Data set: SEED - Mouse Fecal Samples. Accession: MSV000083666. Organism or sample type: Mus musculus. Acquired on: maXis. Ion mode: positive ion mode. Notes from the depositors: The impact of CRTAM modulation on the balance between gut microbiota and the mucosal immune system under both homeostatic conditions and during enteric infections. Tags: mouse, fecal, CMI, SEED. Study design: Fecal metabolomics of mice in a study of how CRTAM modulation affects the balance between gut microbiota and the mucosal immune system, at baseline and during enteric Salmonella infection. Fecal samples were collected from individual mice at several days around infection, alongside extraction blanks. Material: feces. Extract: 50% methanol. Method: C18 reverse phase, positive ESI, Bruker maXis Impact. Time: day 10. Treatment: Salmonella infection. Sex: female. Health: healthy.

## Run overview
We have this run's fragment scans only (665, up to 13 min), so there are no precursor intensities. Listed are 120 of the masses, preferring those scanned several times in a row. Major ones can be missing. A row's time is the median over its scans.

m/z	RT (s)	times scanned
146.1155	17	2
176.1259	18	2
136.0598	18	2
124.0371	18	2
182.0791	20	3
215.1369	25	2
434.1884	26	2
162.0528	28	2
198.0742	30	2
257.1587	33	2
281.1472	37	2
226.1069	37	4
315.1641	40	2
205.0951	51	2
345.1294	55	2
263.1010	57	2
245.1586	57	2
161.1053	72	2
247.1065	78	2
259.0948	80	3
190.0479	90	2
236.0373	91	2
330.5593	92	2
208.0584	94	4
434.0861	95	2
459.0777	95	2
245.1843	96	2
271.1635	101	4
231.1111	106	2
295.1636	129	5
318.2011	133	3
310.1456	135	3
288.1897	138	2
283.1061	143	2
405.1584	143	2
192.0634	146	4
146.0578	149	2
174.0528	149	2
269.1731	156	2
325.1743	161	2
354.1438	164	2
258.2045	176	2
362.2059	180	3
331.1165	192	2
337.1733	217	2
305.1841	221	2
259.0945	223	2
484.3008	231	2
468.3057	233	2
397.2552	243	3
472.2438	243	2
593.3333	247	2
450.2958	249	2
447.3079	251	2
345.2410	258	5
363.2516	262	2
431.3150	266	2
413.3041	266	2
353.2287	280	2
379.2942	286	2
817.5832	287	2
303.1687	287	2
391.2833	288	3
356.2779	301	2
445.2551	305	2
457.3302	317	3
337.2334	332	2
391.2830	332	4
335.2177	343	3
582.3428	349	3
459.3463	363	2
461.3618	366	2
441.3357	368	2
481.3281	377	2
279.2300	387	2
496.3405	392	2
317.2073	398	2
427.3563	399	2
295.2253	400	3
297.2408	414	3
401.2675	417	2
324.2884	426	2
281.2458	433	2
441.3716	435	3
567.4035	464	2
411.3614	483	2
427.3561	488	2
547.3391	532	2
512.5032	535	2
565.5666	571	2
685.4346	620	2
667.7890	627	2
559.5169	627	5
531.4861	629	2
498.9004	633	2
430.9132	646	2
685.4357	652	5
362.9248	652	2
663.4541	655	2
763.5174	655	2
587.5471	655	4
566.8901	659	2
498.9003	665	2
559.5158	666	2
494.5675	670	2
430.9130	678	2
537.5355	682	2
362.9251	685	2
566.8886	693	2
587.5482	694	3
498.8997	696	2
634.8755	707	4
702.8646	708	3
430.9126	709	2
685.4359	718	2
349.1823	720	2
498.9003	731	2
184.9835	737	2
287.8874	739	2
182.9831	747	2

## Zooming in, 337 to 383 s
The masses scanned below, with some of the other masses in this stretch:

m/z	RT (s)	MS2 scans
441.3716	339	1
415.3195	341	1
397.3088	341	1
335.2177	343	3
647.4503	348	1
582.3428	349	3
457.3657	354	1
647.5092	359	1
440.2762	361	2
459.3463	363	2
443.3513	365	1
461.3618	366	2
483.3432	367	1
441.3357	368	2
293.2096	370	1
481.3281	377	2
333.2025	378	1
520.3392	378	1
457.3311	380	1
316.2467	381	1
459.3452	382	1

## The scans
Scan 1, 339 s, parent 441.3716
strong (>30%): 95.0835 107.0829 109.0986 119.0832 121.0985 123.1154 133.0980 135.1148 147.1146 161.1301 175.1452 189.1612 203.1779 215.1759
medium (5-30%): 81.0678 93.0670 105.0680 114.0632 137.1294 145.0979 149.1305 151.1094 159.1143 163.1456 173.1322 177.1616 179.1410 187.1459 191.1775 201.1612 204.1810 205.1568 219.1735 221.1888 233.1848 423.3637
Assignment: The ion is C30H49O2+. Estimated probability 1.00.
Fragment ions: m/z 221.1888 C15H25O+; m/z 215.1759 C16H23+; m/z 205.1568 C14H21O+; m/z 203.1779 C15H23+; m/z 201.1612 C15H21+; m/z 191.1775 C14H23+; m/z 189.1612 C14H21+; m/z 187.1459 C14H19+; m/z 179.1410 C12H19O+; m/z 177.1616 C13H21+; m/z 175.1452 C13H19+; m/z 163.1456 C12H19+; m/z 161.1301 C12H17+; m/z 159.1143 C12H15+; m/z 151.1094 C10H15O+; m/z 149.1305 C11H17+; m/z 147.1146 C11H15+; m/z 135.1148 C10H15+; m/z 123.1154 C9H15+; m/z 119.0832 C9H11+; m/z 105.0680 C8H9+; m/z 95.0835 C7H11+

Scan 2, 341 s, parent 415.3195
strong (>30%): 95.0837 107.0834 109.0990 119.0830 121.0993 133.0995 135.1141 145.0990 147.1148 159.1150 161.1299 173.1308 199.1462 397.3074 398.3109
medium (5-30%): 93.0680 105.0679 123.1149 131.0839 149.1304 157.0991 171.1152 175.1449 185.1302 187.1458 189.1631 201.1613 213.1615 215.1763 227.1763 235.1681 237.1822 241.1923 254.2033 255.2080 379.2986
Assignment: The ion is C27H43O3+. Estimated probability 1.00. Likely class: Steroids and steroid derivatives.
Fragment ions: m/z 397.3074 C27H41O2+ (H2O lost); m/z 255.2080 C19H27+; m/z 241.1923 C18H25+; m/z 237.1822 C15H25O2+; m/z 235.1681 C15H23O2+; m/z 227.1763 C17H23+; m/z 215.1763 C16H23+; m/z 213.1615 C16H21+; m/z 201.1613 C15H21+; m/z 199.1462 C15H19+; m/z 187.1458 C14H19+; m/z 185.1302 C14H17+; m/z 173.1308 C13H17+; m/z 171.1152 C13H15+; m/z 161.1299 C12H17+; m/z 159.1150 C12H15+; m/z 157.0991 C12H13+; m/z 149.1304 C11H17+; m/z 147.1148 C11H15+; m/z 145.0990 C11H13+; m/z 133.0995 C10H13+; m/z 131.0839 C10H11+; m/z 123.1149 C9H15+; m/z 121.0993 C9H13+; m/z 109.0990 C8H13+; m/z 107.0834 C8H11+; m/z 105.0679 C8H9+; m/z 95.0837 C7H11+; m/z 93.0680 C7H9+

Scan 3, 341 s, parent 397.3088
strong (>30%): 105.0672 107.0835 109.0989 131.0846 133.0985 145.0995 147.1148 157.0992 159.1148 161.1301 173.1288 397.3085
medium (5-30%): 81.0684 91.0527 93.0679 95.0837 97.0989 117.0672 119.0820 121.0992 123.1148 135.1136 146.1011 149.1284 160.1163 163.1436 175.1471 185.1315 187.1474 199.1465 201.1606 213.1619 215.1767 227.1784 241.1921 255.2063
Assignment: The ion is C27H41O2+. Estimated probability 1.00. Likely class: Steroids and steroid derivatives.
Fragment ions: m/z 397.3085 C27H41O2+ precursor; m/z 255.2063 C19H27+; m/z 241.1921 C18H25+; m/z 215.1767 C16H23+; m/z 213.1619 C16H21+; m/z 201.1606 C15H21+; m/z 199.1465 C15H19+; m/z 185.1315 C14H17+; m/z 175.1471 C13H19+; m/z 161.1301 C12H17+; m/z 159.1148 C12H15+; m/z 157.0992 C12H13+; m/z 147.1148 C11H15+; m/z 145.0995 C11H13+; m/z 131.0846 C10H11+; m/z 123.1148 C9H15+; m/z 121.0992 C9H13+; m/z 109.0989 C8H13+; m/z 107.0835 C8H11+; m/z 95.0837 C7H11+; m/z 93.0679 C7H9+; m/z 91.0527 C7H7+; m/z 81.0684 C6H9+

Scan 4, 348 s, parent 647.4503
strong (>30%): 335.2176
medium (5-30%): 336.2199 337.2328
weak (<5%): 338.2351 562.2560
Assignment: Best ion formula, uncertain: C36H64NaO8+. Estimated probability 0.80.

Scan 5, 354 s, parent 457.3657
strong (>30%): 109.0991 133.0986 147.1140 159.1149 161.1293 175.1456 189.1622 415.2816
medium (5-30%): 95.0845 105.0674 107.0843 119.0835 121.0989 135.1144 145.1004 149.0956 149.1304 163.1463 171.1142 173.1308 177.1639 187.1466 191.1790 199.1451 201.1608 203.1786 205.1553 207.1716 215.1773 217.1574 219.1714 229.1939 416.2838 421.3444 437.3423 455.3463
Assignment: Likely formula C30H48O3 ([M+H]+, ion C30H49O3+). Estimated probability 0.73.
Fragment ions: m/z 421.3444 C30H45O+ (2 H2O lost); m/z 229.1939 C17H25+; m/z 219.1714 C15H23O+; m/z 217.1574 C15H21O+; m/z 215.1773 C16H23+; m/z 207.1716 C14H23O+; m/z 205.1553 C14H21O+; m/z 201.1608 C15H21+; m/z 199.1451 C15H19+; m/z 189.1622 C14H21+; m/z 187.1466 C14H19+; m/z 175.1456 C13H19+; m/z 173.1308 C13H17+; m/z 171.1142 C13H15+; m/z 163.1463 C12H19+; m/z 159.1149 C12H15+; m/z 149.1304 C11H17+; m/z 145.1004 C11H13+; m/z 135.1144 C10H15+; m/z 133.0986 C10H13+; m/z 121.0989 C9H13+; m/z 119.0835 C9H11+; m/z 109.0991 C8H13+; m/z 107.0843 C8H11+; m/z 95.0845 C7H11+

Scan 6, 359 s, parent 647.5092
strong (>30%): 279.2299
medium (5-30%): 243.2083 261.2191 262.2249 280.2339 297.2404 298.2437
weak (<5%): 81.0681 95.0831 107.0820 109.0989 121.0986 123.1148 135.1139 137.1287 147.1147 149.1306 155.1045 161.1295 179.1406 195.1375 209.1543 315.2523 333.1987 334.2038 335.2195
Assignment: Best ion formula, uncertain: C36H71O9+. A better scan would help confirm this. Estimated probability 0.70.
Structure candidates for C36H70O9 [M+H]+, most likely first: O=C(O)CCCCCCCC(O)C(O)CCCCCCCCOC(=O)CCCCCCCC(O)C(O)CCCCCCCCO: 0.13; something else: 0.87
Fragment ions: m/z 297.2404 C18H33O3+; m/z 279.2299 C18H31O2+; m/z 261.2191 C18H29O+; m/z 243.2083 C18H27+; m/z 123.1148 C9H15+

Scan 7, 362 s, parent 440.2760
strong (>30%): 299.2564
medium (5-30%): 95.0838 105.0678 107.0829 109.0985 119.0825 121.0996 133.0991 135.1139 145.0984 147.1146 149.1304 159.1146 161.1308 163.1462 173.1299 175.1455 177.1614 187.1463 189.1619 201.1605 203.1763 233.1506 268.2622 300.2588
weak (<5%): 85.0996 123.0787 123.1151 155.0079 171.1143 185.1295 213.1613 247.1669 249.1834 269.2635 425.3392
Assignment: Level 3: LPE 15:0 | C20H42NO7P | [M+H]+.
Fragment ions: m/z 299.2564 C18H35O3+; m/z 233.1506 C15H21O2+; m/z 203.1763 C15H23+; m/z 201.1605 C15H21+; m/z 189.1619 C14H21+; m/z 187.1463 C14H19+; m/z 177.1614 C13H21+; m/z 175.1455 C13H19+; m/z 173.1299 C13H17+; m/z 163.1462 C12H19+; m/z 161.1308 C12H17+; m/z 159.1146 C12H15+; m/z 149.1304 C11H17+; m/z 147.1146 C11H15+; m/z 133.0991 C10H13+; m/z 123.1151 C9H15+; m/z 121.0996 C9H13+; m/z 105.0678 C8H9+; m/z 95.0838 C7H11+

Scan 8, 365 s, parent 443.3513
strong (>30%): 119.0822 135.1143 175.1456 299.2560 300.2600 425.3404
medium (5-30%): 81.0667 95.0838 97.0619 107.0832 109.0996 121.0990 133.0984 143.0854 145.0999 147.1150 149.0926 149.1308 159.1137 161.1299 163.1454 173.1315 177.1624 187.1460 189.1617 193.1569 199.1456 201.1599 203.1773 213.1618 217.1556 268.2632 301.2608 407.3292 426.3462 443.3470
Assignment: The ion is C29H47O3+. Estimated probability 0.97.
Structure candidates for C29H46O3 [M+H]+, most likely first: CC1(C)CCC2C(=O)CC3(C)C(=CCC4C5(C)CCC(O)C(C)(CO)C5CCC43C)C2C1 (in silico): 0.07; CC1CCC23COC4(CCC5C6(C)CCC(O)C(C)(C)C6CCC5(C)C4(C)CC2=O)C3C1: 0.04; CC1(C)CCC2(O)C(=O)CC3(C)C(=CCC4C5(C)CCC(O)C(C)(C)C5CCC43C)C2C1: 0.03; Clerodolone, C=C(C)C1(O)CCC2CCC3(C)C(C(=O)CC4C5(C)CCC(O)C(C)(C)C5CCC43C)C21: 0.03; something else: 0.83
Fragment ions: m/z 443.3470 C29H47O3+ precursor; m/z 299.2560 C18H35O3+; m/z 217.1556 C15H21O+; m/z 213.1618 C16H21+; m/z 203.1773 C15H23+; m/z 199.1456 C15H19+; m/z 193.1569 C13H21O+; m/z 189.1617 C14H21+; m/z 187.1460 C14H19+; m/z 177.1624 C13H21+; m/z 175.1456 C13H19+; m/z 173.1315 C13H17+; m/z 163.1454 C12H19+; m/z 161.1299 C12H17+; m/z 149.1308 C11H17+; m/z 147.1150 C11H15+; m/z 145.0999 C11H13+; m/z 135.1143 C10H15+; m/z 121.0990 C9H13+; m/z 109.0996 C8H13+; m/z 107.0832 C8H11+; m/z 95.0838 C7H11+

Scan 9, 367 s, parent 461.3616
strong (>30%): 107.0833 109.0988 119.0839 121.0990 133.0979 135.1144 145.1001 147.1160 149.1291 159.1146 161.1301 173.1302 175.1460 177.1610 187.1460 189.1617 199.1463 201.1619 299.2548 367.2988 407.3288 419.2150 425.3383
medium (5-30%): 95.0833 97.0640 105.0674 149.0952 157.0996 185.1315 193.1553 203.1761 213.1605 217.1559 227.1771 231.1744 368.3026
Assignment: Best ion formula, uncertain: C29H49O4+. Estimated probability 0.69.
Fragment ions: m/z 425.3383 C29H45O2+ (2 H2O lost); m/z 407.3288 C29H43O+ (3 H2O lost); m/z 299.2548 C18H35O3+; m/z 227.1771 C17H23+; m/z 217.1559 C15H21O+; m/z 213.1605 C16H21+; m/z 203.1761 C15H23+; m/z 201.1619 C15H21+; m/z 199.1463 C15H19+; m/z 193.1553 C13H21O+; m/z 189.1617 C14H21+; m/z 187.1460 C14H19+; m/z 185.1315 C14H17+; m/z 177.1610 C13H21+; m/z 175.1460 C13H19+; m/z 173.1302 C13H17+; m/z 161.1301 C12H17+; m/z 159.1146 C12H15+; m/z 157.0996 C12H13+; m/z 149.0952 C10H13O+; m/z 147.1160 C11H15+; m/z 145.1001 C11H13+; m/z 135.1144 C10H15+; m/z 121.0990 C9H13+; m/z 119.0839 C9H11+; m/z 107.0833 C8H11+; m/z 97.0640 C6H9O+

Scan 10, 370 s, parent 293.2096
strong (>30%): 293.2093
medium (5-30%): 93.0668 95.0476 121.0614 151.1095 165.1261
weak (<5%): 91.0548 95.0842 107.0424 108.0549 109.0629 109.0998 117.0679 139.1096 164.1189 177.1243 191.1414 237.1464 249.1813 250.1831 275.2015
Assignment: The ion is C18H29O3+. Estimated probability 1.00.
Structure candidates for C18H28O3 [M+H]+, most likely first: FA 18:4+1O, CCC=CCC1C(=O)C=CC1CCCCCCCC(=O)O: 0.13; something else: 0.87
Fragment ions: m/z 293.2093 C18H29O3+ precursor; m/z 249.1813 C16H25O2+ (C2H4O lost); m/z 237.1464 C14H21O3+ (C4H8 lost); m/z 191.1414 C13H19O+; m/z 177.1243 C12H17O+; m/z 165.1261 C11H17O+; m/z 151.1095 C10H15O+; m/z 139.1096 C9H15O+; m/z 117.0679 C9H9+; m/z 109.0998 C8H13+; m/z 109.0629 C7H9O+; m/z 95.0842 C7H11+; m/z 95.0476 C6H7O+

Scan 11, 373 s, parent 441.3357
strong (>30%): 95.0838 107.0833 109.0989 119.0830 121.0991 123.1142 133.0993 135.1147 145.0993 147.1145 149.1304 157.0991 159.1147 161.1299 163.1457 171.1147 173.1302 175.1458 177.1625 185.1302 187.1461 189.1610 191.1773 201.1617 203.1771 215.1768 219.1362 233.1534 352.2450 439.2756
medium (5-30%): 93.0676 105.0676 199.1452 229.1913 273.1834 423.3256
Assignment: The ion is C29H45O3+. A better scan would help confirm this. Estimated probability 0.92.
Fragment ions: m/z 273.1834 C18H25O2+; m/z 229.1913 C17H25+; m/z 219.1362 C14H19O2+; m/z 215.1768 C16H23+; m/z 203.1771 C15H23+; m/z 201.1617 C15H21+; m/z 199.1452 C15H19+; m/z 191.1773 C14H23+; m/z 189.1610 C14H21+; m/z 187.1461 C14H19+; m/z 185.1302 C14H17+; m/z 177.1625 C13H21+; m/z 175.1458 C13H19+; m/z 173.1302 C13H17+; m/z 171.1147 C13H15+; m/z 163.1457 C12H19+; m/z 161.1299 C12H17+; m/z 159.1147 C12H15+; m/z 157.0991 C12H13+; m/z 149.1304 C11H17+; m/z 147.1145 C11H15+; m/z 145.0993 C11H13+; m/z 135.1147 C10H15+; m/z 133.0993 C10H13+; m/z 121.0991 C9H13+; m/z 109.0989 C8H13+; m/z 107.0833 C8H11+; m/z 95.0838 C7H11+

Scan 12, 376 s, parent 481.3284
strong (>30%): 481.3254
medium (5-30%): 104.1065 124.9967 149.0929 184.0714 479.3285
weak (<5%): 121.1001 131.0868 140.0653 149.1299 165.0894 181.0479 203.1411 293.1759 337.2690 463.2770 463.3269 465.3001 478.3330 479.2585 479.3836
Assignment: Low-mass fragments fit 121.1001 C9H13+, 104.1065 C5H14NO+.

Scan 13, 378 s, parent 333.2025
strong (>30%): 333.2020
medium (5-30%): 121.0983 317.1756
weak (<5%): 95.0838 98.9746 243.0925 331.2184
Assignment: Best ion formula, uncertain: C18H30NaO4+. Another ion of the same compound would help confirm this.

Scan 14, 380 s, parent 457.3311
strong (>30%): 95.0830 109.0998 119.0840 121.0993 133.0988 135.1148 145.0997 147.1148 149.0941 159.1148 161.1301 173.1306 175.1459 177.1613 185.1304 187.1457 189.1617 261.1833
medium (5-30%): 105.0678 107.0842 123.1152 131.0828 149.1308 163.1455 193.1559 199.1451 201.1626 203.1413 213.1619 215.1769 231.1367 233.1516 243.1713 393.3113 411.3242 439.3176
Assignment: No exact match. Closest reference: Maslinic acid, CC1(C)CCC2(C(=O)O)CCC3(C)C(=CCC4C5(C)CC(O)C(O)C(C)(C)C5CCC43C)C2C1 ([M+H-H2O]+ 455.3520), shifted by +1.9793 (+O -CH2). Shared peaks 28, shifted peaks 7. That gives C29H45O4+. The scaffold is a hypothesis.
Fragment ions: m/z 439.3176 C29H43O3+ (H2O lost); m/z 261.1833 C17H25O2+; m/z 243.1713 C17H23O+; m/z 215.1769 C16H23+; m/z 213.1619 C16H21+; m/z 203.1413 C14H19O+; m/z 201.1626 C15H21+; m/z 199.1451 C15H19+; m/z 193.1559 C13H21O+; m/z 189.1617 C14H21+; m/z 187.1457 C14H19+; m/z 185.1304 C14H17+; m/z 175.1459 C13H19+; m/z 173.1306 C13H17+; m/z 163.1455 C12H19+; m/z 161.1301 C12H17+; m/z 159.1148 C12H15+; m/z 149.1308 C11H17+; m/z 149.0941 C10H13O+; m/z 147.1148 C11H15+; m/z 145.0997 C11H13+; m/z 135.1148 C10H15+; m/z 133.0988 C10H13+; m/z 123.1152 C9H15+; m/z 121.0993 C9H13+; m/z 119.0840 C9H11+; m/z 109.0998 C8H13+; m/z 107.0842 C8H11+; m/z 105.0678 C8H9+

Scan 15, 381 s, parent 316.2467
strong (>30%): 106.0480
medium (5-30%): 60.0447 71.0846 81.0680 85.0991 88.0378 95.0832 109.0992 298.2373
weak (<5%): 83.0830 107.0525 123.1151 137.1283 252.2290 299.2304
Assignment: Level 2: C17H33NO4 | [M+H]+ | CCCCCCCCCCCCCC(=O)NC(CO)C(=O)O Chain, branch and double-bond positions are not determined.
Fragment ions: m/z 252.2290 C16H30NO+ (CH2O2 + H2O lost); m/z 123.1151 C9H15+; m/z 109.0992 C8H13+; m/z 106.0480 C3H8NO3+; m/z 88.0378 C3H6NO2+; m/z 81.0680 C6H9+

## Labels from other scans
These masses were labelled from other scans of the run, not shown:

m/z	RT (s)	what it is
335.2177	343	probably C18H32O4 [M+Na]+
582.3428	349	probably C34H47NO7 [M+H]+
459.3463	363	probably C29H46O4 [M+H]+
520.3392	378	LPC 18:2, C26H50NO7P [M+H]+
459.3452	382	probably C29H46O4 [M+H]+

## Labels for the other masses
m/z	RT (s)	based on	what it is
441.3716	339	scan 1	C30H49O2+
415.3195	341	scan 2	C27H43O3+
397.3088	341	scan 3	C27H41O2+
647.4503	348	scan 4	tentatively C36H64NaO8+
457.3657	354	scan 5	probably C30H48O3 [M+H]+
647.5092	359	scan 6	tentatively C36H71O9+
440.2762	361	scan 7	LPE 15:0, C20H42NO7P [M+H]+
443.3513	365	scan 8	C29H47O3+
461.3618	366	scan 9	tentatively C29H49O4+
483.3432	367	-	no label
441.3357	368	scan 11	probably C29H45O3+
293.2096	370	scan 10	C18H29O3+
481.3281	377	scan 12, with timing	probably [M+Na]+ of the molecule that gives 459.3452 (C29H46O4)
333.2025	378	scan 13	tentatively C18H30NaO4+
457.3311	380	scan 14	C29H45O4+
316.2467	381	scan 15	putatively CCCCCCCCCCCCCC(=O)NC(CO)C(=O)O or an isomer, C17H33NO4 [M+H]+

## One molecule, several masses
- At 382 s, 2 masses probably come from one molecule, C29H46O4: 459.3452 [M+H]+ and 481.3281 [M+Na]+.